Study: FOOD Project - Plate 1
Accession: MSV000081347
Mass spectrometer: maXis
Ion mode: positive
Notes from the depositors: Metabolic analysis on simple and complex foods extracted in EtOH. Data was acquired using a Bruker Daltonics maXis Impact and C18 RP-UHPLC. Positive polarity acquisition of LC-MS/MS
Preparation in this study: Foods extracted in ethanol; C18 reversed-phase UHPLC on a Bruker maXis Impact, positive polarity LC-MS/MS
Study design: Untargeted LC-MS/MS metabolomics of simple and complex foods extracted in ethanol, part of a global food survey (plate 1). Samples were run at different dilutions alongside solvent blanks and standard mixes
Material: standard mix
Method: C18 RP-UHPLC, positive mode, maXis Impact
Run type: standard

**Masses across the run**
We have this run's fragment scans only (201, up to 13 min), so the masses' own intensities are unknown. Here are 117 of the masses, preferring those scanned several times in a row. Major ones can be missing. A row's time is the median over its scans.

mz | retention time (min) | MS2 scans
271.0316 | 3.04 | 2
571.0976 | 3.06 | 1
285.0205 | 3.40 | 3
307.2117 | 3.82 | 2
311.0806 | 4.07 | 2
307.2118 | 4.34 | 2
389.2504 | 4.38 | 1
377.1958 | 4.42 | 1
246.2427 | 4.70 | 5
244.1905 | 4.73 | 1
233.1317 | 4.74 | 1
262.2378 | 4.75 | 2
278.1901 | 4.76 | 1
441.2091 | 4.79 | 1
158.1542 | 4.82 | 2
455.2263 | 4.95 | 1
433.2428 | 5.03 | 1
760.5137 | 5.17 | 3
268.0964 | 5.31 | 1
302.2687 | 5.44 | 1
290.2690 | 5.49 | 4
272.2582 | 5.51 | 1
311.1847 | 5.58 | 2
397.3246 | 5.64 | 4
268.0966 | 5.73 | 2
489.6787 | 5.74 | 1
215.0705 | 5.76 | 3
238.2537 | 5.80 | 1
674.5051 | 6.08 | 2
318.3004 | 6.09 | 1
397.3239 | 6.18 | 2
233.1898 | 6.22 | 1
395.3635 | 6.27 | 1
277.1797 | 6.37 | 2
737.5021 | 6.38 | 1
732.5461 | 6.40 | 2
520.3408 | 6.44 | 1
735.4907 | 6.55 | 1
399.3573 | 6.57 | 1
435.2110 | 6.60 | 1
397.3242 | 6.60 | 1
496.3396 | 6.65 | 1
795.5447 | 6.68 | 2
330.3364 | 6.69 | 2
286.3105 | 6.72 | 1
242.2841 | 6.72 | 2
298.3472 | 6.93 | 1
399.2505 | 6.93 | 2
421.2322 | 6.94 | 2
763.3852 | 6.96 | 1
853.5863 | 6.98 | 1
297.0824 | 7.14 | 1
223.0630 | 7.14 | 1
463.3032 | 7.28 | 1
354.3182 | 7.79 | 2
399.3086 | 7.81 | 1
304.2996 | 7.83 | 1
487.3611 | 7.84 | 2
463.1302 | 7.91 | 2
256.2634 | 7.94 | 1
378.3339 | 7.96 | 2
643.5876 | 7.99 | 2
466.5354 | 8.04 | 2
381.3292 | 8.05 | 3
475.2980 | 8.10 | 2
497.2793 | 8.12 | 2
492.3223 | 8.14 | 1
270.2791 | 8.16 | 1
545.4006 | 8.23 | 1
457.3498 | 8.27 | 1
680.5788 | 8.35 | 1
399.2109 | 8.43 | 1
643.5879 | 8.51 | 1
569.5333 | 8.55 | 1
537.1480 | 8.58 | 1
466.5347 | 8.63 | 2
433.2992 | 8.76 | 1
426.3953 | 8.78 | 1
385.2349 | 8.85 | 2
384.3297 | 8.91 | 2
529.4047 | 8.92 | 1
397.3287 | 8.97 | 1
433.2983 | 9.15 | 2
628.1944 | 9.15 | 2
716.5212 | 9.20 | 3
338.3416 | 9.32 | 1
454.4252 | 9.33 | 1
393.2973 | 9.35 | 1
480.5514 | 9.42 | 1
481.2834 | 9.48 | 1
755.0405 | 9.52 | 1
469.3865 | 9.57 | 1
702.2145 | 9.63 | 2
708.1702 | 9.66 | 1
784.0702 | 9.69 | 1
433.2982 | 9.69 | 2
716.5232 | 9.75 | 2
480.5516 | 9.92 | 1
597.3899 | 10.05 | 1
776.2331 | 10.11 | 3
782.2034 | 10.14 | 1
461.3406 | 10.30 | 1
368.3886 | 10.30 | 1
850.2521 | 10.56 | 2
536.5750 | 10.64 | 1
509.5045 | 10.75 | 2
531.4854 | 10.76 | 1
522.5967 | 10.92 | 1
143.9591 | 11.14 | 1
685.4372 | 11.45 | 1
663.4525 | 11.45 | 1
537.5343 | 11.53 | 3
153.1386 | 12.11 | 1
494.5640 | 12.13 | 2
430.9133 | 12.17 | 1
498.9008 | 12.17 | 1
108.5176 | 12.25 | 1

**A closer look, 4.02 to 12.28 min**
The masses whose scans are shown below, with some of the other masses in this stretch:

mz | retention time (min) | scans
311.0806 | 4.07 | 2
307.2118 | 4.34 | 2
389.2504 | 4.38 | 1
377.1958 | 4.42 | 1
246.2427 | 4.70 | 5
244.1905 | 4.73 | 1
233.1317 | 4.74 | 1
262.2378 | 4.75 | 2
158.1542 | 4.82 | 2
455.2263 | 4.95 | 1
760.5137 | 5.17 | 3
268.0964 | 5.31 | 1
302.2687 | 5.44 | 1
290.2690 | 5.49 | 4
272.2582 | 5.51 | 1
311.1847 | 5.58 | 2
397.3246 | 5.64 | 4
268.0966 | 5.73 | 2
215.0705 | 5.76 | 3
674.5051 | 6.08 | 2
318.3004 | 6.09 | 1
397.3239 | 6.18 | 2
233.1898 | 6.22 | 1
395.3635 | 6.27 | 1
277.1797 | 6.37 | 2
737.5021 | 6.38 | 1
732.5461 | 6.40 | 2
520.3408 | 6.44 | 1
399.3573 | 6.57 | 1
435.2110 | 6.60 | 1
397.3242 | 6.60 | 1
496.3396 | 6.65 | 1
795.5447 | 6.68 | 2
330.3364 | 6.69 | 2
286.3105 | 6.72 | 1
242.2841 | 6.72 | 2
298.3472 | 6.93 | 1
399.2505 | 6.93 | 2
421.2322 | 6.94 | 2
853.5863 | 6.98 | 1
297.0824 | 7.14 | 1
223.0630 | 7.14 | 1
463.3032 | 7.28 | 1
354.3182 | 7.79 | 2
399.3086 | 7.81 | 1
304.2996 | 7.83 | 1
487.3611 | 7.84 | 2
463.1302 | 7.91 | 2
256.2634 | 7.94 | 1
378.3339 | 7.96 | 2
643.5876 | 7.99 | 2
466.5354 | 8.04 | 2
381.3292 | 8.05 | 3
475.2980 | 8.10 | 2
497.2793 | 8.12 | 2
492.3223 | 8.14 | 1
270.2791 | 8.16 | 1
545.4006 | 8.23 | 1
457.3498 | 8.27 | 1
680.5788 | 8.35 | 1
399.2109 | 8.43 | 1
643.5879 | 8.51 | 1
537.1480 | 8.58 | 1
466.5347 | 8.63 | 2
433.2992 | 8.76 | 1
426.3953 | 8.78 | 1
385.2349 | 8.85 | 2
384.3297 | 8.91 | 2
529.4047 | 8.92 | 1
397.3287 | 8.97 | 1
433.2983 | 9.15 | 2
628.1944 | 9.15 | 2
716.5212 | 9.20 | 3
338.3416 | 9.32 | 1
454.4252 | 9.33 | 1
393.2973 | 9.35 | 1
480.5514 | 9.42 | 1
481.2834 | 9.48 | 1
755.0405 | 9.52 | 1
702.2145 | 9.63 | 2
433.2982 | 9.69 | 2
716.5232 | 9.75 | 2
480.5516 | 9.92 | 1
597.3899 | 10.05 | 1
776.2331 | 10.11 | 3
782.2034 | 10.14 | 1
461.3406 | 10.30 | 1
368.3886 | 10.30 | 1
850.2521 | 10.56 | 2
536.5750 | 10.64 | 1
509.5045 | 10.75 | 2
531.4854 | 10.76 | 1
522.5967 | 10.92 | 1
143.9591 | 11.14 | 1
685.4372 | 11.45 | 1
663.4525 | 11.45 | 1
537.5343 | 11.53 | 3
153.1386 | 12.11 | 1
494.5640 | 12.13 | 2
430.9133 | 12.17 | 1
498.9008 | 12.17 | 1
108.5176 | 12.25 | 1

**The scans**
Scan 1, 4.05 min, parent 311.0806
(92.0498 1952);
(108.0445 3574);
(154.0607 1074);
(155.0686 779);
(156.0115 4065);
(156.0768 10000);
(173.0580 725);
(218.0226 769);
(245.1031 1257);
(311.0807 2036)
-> [M+H]+ of C12H14N4O4S, probably Sulfadimethoxine, COc1cc(NS(=O)(=O)c2ccc(N)cc2)nc(OC)n1.
Candidates for C12H14N4O4S [M+H]+, with the chance of each:
- 0.79 Sulfadimethoxine, COc1cc(NS(=O)(=O)c2ccc(N)cc2)nc(OC)n1
- 0.09 sulphamoprine, COc1cc(OC)nc(NS(=O)(=O)c2ccc(N)cc2)n1
- 0.05 Sulfadoxine, COc1ncnc(NS(=O)(=O)c2ccc(N)cc2)c1OC
- 0.07 none of these

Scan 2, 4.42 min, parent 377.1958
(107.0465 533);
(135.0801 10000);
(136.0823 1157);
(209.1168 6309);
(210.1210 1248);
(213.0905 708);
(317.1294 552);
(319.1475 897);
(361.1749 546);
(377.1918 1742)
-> [M+H]+ of C21H28O6, probably Bisphenol A bis(2,3-dihydroxypropyl) ether, CC(C)(c1ccc(OCC(O)CO)cc1)c1ccc(OCC(O)CO)cc1.
Candidates for C21H28O6 [M+H]+, with the chance of each:
- 0.84 Bisphenol A bis(2,3-dihydroxypropyl) ether, CC(C)(c1ccc(OCC(O)CO)cc1)c1ccc(OCC(O)CO)cc1
- 0.16 none of these

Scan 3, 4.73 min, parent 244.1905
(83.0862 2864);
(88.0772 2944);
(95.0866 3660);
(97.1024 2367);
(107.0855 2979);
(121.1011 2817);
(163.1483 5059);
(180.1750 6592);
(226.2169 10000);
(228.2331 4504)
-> Precursor loses CH2O2 + H2O to 180.1750. C13H26NO3+; most likely C13H25NO3 as [M+H]+. No structure assigned.
Candidates for C13H25NO3 [M+H]+, with the chance of each:
- 0.19 13-amino-13-oxotridecanoic acid, NC(=O)CCCCCCCCCCCC(=O)O (in silico)
- 0.81 none of these

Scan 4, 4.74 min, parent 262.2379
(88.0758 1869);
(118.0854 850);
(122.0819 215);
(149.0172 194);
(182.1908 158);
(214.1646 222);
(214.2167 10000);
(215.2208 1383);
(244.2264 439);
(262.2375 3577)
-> C14H32NO3+; most likely C14H31NO3 as [M+H]+. No structure assigned.
Candidates for C14H31NO3 [M+H]+, with the chance of each:
- 0.35 N,N-bis(2-hydroxyethyl)decan-1-amine oxide, CCCCCCCCCC[N+]([O-])(CCO)CCO
- 0.65 none of these

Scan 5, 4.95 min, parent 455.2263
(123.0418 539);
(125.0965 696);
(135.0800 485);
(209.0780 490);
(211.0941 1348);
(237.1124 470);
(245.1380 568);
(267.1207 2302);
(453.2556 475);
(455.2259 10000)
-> Best ion formula, uncertain: C21H36NaO9+.

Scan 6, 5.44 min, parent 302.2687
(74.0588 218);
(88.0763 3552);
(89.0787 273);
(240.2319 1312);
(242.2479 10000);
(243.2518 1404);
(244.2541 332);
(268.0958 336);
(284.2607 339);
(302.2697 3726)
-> Precursor loses C2H4O2 to 242.2479. Best ion formula, uncertain: C17H36NO3+.
Candidates for C17H35NO3 [M+H]+, with the chance of each:
- 0.25 3-[dodecyl(2-hydroxyethyl)amino]propanoic acid, CCCCCCCCCCCCN(CCO)CCC(=O)O
- 0.75 none of these

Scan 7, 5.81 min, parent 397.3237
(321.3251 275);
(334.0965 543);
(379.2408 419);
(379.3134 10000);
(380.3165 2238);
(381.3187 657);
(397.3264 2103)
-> Precursor loses H2O to 379.3134. Formula candidates: C26H41N2O+ 0.70. If right, neutral C26H40N2O, [M+H]+. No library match.

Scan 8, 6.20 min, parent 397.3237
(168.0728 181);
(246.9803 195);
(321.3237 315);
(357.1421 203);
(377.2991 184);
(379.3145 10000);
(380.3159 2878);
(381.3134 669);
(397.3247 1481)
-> Precursor loses H2O to 379.3145. Formula candidates: C24H46O2P+ 0.27. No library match.

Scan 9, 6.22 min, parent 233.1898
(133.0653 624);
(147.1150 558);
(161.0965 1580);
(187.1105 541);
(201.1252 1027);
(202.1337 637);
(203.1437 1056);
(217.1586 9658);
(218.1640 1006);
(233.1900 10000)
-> C16H25O+; most likely C16H24O as [M+H]+. No structure assigned.
Candidates for C16H24O [M+H]+, with the chance of each:
- 0.10 1-(3,5-ditert-butylphenyl)ethanone, CC(=O)c1cc(C(C)(C)C)cc(C(C)(C)C)c1
- 0.90 none of these

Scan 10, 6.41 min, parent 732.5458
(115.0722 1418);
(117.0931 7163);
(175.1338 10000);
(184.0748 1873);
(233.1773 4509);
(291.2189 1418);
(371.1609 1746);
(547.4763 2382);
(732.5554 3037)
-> Best ion formula, uncertain: C36H78NO13+. Likely class: Organooxygen compounds.

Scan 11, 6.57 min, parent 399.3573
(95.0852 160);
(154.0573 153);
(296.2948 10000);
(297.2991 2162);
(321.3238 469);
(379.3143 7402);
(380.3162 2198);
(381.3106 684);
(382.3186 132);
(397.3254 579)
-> [M+H]+ of C23H46N2O3; probably pendecamaine, CCCCCCCCCCCCCCCC(=O)NCCC[N+](C)(C)CC(=O)[O-] or a near isomer. Much of the strong signal is not assigned to this ion.

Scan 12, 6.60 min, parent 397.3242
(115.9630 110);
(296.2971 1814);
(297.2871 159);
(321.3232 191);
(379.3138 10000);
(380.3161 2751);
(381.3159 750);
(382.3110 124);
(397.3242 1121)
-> Precursor loses H2O to 379.3138. Formula candidates: C23H45N2OS+ 0.18. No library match.

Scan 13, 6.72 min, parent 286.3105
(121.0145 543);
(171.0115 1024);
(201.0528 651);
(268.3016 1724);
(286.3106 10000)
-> C18H40NO+; most likely C18H39NO as [M+H]+. No structure assigned.

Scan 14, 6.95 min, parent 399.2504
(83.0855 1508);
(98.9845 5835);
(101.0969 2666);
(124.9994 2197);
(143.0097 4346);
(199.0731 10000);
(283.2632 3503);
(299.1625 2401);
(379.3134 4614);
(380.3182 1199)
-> [M+H]+ of C18H39O7P, probably Tri(butoxyethyl)phosphate, CCCCOCCOP(=O)(OCCOCCCC)OCCOCCCC. Likely class: Organic phosphoric acids and derivatives.
Candidates for C18H39O7P [M+H]+, with the chance of each:
- 0.86 Tri(butoxyethyl)phosphate, CCCCOCCOP(=O)(OCCOCCCC)OCCOCCCC
- 0.14 none of these

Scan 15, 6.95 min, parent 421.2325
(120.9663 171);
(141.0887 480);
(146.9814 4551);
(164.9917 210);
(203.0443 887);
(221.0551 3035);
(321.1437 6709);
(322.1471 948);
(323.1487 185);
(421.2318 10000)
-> Appears at about the same time as scan 14, and together they fit one molecule, C18H39O7P, as [M+H]+ there and [M+Na]+ here. That would make the ion C18H39NaO7P+.

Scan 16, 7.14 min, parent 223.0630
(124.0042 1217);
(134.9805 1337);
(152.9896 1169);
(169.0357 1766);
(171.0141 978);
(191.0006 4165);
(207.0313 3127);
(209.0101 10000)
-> Reads as metal adduct ion.

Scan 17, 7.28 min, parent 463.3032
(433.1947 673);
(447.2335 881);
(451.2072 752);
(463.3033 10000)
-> Composition C25H44NaO6+; not identified further. This ion alone may not settle the call.

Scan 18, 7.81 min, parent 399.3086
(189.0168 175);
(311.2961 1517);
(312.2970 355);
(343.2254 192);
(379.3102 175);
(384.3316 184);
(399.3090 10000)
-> [M+Na]+ of C21H44O5; a weak lead is 2-[2-[2-(2-tridecoxyethoxy)ethoxy]ethoxy]ethanol, CCCCCCCCCCCCCOCCOCCOCCOCCO or something close to it. Likely class: Organooxygen compounds. This ion alone may not settle the call.

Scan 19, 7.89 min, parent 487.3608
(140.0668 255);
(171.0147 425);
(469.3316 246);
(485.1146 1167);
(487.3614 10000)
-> Composition C25H52NaO7+; not identified further. This ion alone may not settle the call.

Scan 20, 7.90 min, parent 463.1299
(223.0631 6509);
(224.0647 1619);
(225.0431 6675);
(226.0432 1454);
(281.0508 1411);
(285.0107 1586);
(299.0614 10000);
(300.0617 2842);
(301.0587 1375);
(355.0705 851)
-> No formula scored well. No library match.

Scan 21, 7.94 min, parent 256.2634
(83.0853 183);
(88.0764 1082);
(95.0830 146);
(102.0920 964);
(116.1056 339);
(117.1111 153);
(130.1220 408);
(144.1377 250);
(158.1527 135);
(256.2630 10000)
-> [M+H]+ of C16H33NO; probably Palmitamide, CCCCCCCCCCCCCCCC(N)=O or a near isomer. Likely class: Fatty Acyls.

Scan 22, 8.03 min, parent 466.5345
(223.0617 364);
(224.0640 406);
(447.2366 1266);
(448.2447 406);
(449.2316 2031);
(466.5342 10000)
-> Best ion formula, uncertain: C32H68N+.

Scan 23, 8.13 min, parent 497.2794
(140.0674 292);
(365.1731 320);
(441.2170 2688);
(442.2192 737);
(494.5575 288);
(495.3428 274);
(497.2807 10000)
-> Precursor loses C4H8 to 441.2170. [M+Na]+ of C28H43O4P; best candidate, uncertain: bis(2,4-ditert-butylphenyl) hydrogen phosphate, CC(C)(C)c1ccc(OP(=O)(O)Oc2ccc(C(C)(C)C)cc2C(C)(C)C)c(C(C)(C)C)c1. Likely class: Organic phosphoric acids and derivatives. This ion alone may not settle the call.

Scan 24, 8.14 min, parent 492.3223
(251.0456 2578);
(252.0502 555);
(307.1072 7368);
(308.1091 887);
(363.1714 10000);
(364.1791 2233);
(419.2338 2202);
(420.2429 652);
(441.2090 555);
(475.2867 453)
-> Comes out with scan 23, and the two masses fit one molecule, C28H43O4P, as [M+Na]+ there and [M+NH4]+ here. [M+NH4]+ of C28H43O4P; best candidate, uncertain: bis(2,4-ditert-butylphenyl) hydrogen phosphate, CC(C)(C)c1ccc(OP(=O)(O)Oc2ccc(C(C)(C)C)cc2C(C)(C)C)c(C(C)(C)C)c1. Likely class: Organic phosphoric acids and derivatives.
Candidates for C28H43O4P [M+NH4]+, with the chance of each:
- 0.63 bis(2,4-ditert-butylphenyl) hydrogen phosphate, CC(C)(C)c1ccc(OP(=O)(O)Oc2ccc(C(C)(C)C)cc2C(C)(C)C)c(C(C)(C)C)c1
- 0.04 bis(2,6-ditert-butylphenyl) hydrogen phosphate, CC(C)(C)c1cccc(C(C)(C)C)c1OP(=O)(O)Oc1c(C(C)(C)C)cccc1C(C)(C)C
- 0.03 bis(3,5-ditert-butylphenyl) hydrogen phosphate, CC(C)(C)c1cc(OP(=O)(O)Oc2cc(C(C)(C)C)cc(C(C)(C)C)c2)cc(C(C)(C)C)c1
- 0.30 none of these

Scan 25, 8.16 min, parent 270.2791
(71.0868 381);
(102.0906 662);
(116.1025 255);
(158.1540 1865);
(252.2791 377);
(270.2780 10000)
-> C17H36NO+; most likely C17H35NO as [M+H]+. No structure assigned.
Candidates for C17H35NO [M+H]+, with the chance of each:
- 0.33 7-methyl-N-octyloctanamide, CCCCCCCCNC(=O)CCCCCC(C)C
- 0.14 N-dodecylpentanamide, CCCCCCCCCCCCNC(=O)CCCC
- 0.08 Capsi-amide, CC(=O)NCCCCCCCCCCCCC(C)C
- 0.07 N-octylnonanamide, CCCCCCCCNC(=O)CCCCCCCC
- 0.38 none of these

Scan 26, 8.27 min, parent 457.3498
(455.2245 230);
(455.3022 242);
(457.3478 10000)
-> Composition C24H50NaO6+; not identified further. This ion alone may not settle the call.

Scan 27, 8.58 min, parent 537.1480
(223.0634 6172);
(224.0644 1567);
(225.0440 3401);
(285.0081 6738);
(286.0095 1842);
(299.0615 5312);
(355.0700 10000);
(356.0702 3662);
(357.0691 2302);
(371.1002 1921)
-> Reads as siloxane background ion.

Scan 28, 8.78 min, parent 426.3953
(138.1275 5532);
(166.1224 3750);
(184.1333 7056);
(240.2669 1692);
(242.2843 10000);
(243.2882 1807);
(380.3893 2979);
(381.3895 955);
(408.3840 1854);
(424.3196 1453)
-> C26H52NO3+; most likely C26H51NO3 as [M+H]+. No structure assigned. Likely class: Fatty Acyls.
Candidates for C26H51NO3 [M+H]+, with the chance of each:
- 0.18 CCCCCCCCCCCCCCCCNC(=O)CCCCCCCCC(=O)O (in silico)
- 0.82 none of these

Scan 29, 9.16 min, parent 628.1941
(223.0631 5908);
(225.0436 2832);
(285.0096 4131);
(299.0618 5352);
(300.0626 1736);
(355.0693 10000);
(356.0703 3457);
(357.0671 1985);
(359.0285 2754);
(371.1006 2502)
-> Reads as siloxane background ion.

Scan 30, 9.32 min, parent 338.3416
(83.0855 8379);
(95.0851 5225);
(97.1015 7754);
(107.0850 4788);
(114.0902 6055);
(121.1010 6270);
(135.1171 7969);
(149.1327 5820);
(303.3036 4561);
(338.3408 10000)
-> Precursor loses H2O + NH3 to 303.3036. C22H44NO+; most likely C22H43NO as [M+H]+. No structure assigned.

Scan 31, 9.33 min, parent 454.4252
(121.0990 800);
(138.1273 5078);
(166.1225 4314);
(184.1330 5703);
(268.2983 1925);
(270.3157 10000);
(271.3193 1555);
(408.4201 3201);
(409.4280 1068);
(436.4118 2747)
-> Precursor loses CH2O2 to 408.4201. [M+H]+ of C28H55NO3; a weak lead is 10-(octadecylamino)-10-oxodecanoic acid, CCCCCCCCCCCCCCCCCCNC(=O)CCCCCCCCC(=O)O or something close to it.

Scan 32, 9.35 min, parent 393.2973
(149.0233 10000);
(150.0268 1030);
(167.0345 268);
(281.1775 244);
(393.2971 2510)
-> C22H42NaO4+; most likely C22H42O4 as [M+Na]+. No structure assigned.

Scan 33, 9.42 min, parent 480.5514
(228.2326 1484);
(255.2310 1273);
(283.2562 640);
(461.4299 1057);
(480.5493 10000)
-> Best ion formula, uncertain: C33H70N+.

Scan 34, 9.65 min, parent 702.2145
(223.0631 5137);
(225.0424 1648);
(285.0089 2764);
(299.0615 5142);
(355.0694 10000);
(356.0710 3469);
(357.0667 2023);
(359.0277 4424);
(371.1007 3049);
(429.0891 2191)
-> Reads as siloxane background ion.

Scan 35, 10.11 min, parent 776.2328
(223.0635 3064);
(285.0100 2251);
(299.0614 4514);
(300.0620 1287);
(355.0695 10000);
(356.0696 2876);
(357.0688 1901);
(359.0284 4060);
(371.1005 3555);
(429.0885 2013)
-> Reads as siloxane background ion.

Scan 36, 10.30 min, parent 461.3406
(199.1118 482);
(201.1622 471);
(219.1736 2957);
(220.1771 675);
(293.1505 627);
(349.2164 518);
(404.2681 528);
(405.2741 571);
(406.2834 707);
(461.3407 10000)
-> Best ion formula, uncertain: C32H45O2+.
Candidates for C32H44O2 [M+H]+, with the chance of each:
- 0.37 CC(C)(C)C1=CC(=CC=CC=C2C=C(C(C)(C)C)C(=O)C(C(C)(C)C)=C2)C=C(C(C)(C)C)C1=O
- 0.63 none of these

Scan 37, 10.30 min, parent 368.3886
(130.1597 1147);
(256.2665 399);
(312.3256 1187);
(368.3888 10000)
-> C24H50NO+; most likely C24H49NO as [M+H]+. No structure assigned.
Candidates for C24H49NO [M+H]+, with the chance of each:
- 0.40 N,N-dibutylhexadecanamide, CCCCCCCCCCCCCCCC(=O)N(CCCC)CCCC
- 0.04 CCCCCCCCCCCCCCCC(=O)N(CC(C)C)CC(C)C (in silico)
- 0.56 none of these

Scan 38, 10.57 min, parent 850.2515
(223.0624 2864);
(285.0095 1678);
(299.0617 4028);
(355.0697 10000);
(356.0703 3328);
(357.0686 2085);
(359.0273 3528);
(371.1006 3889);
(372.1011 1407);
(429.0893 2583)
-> Reads as siloxane background ion.

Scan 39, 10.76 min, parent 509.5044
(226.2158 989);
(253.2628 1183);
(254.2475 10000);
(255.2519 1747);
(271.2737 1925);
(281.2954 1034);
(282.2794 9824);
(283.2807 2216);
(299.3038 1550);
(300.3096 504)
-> [M+H]+ of C32H64N2O2; a weak lead is N-[2-(tetradecanoylamino)ethyl]hexadecanamide, CCCCCCCCCCCCCCCC(=O)NCCNC(=O)CCCCCCCCCCCCC or something close to it. Likely class: Fatty Acyls.

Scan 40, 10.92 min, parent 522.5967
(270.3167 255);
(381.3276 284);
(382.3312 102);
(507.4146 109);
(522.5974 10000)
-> Composition C36H76N+; not identified further.

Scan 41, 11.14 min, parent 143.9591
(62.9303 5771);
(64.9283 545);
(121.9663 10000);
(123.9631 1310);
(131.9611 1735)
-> Reads as inorganic or metal-containing ion.

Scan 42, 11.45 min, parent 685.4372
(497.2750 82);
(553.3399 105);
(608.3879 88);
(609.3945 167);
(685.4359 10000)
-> Best ion formula, uncertain: C42H63NaO4P+. This ion alone may not settle the call.

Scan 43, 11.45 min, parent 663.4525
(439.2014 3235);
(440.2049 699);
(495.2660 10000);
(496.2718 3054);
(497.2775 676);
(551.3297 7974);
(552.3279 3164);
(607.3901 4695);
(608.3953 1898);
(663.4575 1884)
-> C42H63O4P, seen as [M+H]+. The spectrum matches Tris(2,4-di-tert-butylphenyl)phosphate, CC(C)(C)c1ccc(OP(=O)(Oc2ccc(C(C)(C)C)cc2C(C)(C)C)Oc2ccc(C(C)(C)C)cc2C(C)(C)C)c(C(C)(C)C)c1 (MSI level 2). Belongs to Organic acids and derivatives > Organic phosphoric acids and derivatives.

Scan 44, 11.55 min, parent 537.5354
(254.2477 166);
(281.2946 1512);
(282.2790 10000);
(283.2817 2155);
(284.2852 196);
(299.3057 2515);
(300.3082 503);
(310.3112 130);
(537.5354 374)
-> [M+H]+ of C34H68N2O2; a weak lead is N-[2-(hexadecanoylamino)ethyl]hexadecanamide, CCCCCCCCCCCCCCCC(=O)NCCNC(=O)CCCCCCCCCCCCCCC or something close to it. Likely class: Fatty Acyls.

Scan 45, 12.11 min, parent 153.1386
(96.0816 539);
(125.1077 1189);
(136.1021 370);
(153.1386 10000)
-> Composition C9H17N2+; not identified further. Likely class: Azepanes.

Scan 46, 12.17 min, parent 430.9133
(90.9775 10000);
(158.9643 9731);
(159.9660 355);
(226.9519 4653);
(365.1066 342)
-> Reads as salt cluster ion.

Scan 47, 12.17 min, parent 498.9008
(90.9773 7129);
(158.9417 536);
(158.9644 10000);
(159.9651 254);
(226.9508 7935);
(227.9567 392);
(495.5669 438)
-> Reads as salt cluster ion.

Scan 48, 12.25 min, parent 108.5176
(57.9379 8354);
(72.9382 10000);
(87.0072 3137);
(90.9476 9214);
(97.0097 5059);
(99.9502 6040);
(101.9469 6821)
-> Reads as inorganic or metal-containing ion. This scan alone may not settle the call.

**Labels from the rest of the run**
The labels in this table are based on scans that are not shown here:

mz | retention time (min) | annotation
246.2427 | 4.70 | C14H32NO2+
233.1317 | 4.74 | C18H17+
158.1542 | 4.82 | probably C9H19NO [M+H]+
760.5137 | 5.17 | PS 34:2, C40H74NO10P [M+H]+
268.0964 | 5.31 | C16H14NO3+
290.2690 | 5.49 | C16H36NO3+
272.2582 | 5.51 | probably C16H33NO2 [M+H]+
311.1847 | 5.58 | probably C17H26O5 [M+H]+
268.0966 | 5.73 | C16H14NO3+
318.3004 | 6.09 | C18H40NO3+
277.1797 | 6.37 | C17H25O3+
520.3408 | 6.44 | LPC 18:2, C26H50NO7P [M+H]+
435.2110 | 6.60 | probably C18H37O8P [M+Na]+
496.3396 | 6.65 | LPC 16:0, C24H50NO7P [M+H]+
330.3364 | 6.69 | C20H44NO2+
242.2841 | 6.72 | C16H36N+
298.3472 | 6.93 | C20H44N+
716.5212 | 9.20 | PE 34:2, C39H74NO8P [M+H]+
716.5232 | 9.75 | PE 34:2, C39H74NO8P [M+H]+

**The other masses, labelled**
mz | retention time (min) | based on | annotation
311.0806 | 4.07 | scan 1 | likely Sulfadimethoxine, C12H14N4O4S [M+H]+, often an added standard
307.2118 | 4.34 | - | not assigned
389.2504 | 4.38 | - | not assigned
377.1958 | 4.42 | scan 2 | likely Bisphenol A bis(2,3-dihydroxypropyl) ether, C21H28O6 [M+H]+, usually a lab contaminant
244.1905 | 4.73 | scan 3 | probably C13H25NO3 [M+H]+
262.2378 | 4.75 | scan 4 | probably C14H31NO3 [M+H]+
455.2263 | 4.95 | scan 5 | tentatively C21H36NaO9+
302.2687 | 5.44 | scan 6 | tentatively C17H36NO3+
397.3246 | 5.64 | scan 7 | not assigned
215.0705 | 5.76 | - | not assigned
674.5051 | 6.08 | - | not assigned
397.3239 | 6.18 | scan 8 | not assigned
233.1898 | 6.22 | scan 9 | probably C16H24O [M+H]+
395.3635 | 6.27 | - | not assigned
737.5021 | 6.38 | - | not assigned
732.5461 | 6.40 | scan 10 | tentatively C36H78NO13+
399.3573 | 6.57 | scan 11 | likely pendecamaine or an isomer, C23H46N2O3 [M+H]+ (the spectrum may be mixed), usually a lab contaminant
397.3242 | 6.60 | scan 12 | not assigned
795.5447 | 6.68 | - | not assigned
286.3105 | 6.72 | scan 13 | probably C18H39NO [M+H]+
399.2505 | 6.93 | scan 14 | likely Tri(butoxyethyl)phosphate, C18H39O7P [M+H]+, usually a lab contaminant
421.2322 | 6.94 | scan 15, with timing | probably [M+Na]+ of the molecule that gives 399.2505 (likely Tri(butoxyethyl)phosphate), usually a lab contaminant
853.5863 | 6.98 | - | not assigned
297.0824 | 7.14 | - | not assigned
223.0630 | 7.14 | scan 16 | probably a metal adduct ion
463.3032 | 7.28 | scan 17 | probably C25H44NaO6+
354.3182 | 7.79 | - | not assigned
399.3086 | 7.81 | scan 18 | tentatively 2-[2-[2-(2-tridecoxyethoxy)ethoxy]ethoxy]ethanol or an isomer, C21H44O5 [M+Na]+, usually a lab contaminant
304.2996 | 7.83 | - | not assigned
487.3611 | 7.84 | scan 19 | probably C25H52NaO7+
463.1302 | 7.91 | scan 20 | not assigned
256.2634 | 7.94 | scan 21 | likely Palmitamide or an isomer, C16H33NO [M+H]+, usually a lab contaminant
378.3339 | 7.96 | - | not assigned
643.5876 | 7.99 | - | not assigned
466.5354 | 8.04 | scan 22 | tentatively C32H68N+
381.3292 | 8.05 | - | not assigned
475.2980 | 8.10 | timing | probably [M+H]+ of the molecule that gives 492.3223 (C28H43O4P), usually a lab contaminant
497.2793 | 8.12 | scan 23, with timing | probably [M+Na]+ of the molecule that gives 492.3223 (C28H43O4P), usually a lab contaminant
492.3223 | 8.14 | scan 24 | tentatively bis(2,4-ditert-butylphenyl) hydrogen phosphate, C28H43O4P [M+NH4]+, usually a lab contaminant
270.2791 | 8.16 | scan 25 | probably C17H35NO [M+H]+
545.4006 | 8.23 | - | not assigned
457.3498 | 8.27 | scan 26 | probably C24H50NaO6+
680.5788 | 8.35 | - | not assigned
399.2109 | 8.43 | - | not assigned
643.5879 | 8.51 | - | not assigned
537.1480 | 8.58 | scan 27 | probably a siloxane background ion
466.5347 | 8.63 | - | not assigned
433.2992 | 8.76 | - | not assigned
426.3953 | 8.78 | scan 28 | probably C26H51NO3 [M+H]+
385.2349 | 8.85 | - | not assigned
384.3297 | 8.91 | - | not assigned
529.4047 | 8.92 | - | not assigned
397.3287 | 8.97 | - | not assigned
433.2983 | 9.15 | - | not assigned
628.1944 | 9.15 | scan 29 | probably a siloxane background ion
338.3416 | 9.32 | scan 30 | probably C22H43NO [M+H]+
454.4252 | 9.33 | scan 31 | tentatively 10-(octadecylamino)-10-oxodecanoic acid or an isomer, C28H55NO3 [M+H]+, usually a lab contaminant
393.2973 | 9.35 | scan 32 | probably C22H42O4 [M+Na]+
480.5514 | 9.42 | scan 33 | tentatively C33H70N+
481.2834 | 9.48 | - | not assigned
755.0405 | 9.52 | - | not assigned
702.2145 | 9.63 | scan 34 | probably a siloxane background ion
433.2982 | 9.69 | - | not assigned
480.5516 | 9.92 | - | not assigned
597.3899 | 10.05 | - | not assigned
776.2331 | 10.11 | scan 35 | probably a siloxane background ion
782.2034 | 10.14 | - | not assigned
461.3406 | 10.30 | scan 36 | tentatively C32H45O2+
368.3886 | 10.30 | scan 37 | probably C24H49NO [M+H]+
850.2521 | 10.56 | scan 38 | probably a siloxane background ion
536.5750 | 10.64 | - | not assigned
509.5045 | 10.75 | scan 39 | tentatively N-[2-(tetradecanoylamino)ethyl]hexadecanamide or an isomer, C32H64N2O2 [M+H]+, usually a lab contaminant
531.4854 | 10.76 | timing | probably [M+Na]+ of the molecule that gives 509.5045 (C32H64N2O2), usually a lab contaminant
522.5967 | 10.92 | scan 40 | probably C36H76N+
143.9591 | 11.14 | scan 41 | probably an inorganic or metal-containing ion
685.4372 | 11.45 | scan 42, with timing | probably [M+Na]+ of the molecule that gives 663.4525 (putatively Tris(2,4-di-tert-butylphenyl)phosphate), usually a lab contaminant
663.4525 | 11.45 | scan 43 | putatively Tris(2,4-di-tert-butylphenyl)phosphate, C42H63O4P [M+H]+, usually a lab contaminant
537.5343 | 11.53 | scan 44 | tentatively N-[2-(hexadecanoylamino)ethyl]hexadecanamide or an isomer, C34H68N2O2 [M+H]+, usually a lab contaminant
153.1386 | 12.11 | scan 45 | C9H17N2+
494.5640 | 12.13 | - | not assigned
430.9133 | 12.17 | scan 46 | probably a salt cluster ion
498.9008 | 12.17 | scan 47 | probably a salt cluster ion
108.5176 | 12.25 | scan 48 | probably an inorganic or metal-containing ion

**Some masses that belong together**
- At 6.93 min, 2 masses probably come from one molecule, likely Tri(butoxyethyl)phosphate (C18H39O7P), usually a lab contaminant: 399.2505 [M+H]+ and 421.2322 [M+Na]+.
- At 8.14 min, 3 masses probably come from one molecule, tentatively bis(2,4-ditert-butylphenyl) hydrogen phosphate (C28H43O4P), usually a lab contaminant: 492.3223 [M+NH4]+, 475.2980 [M+H]+ and 497.2793 [M+Na]+.
- At 10.75 min, 2 masses probably come from one molecule, tentatively N-[2-(tetradecanoylamino)ethyl]hexadecanamide or an isomer (C32H64N2O2), usually a lab contaminant: 509.5045 [M+H]+ and 531.4854 [M+Na]+.
- At 11.45 min, 2 masses probably come from one molecule, putatively Tris(2,4-di-tert-butylphenyl)phosphate (C42H63O4P), usually a lab contaminant: 663.4525 [M+H]+ and 685.4372 [M+Na]+.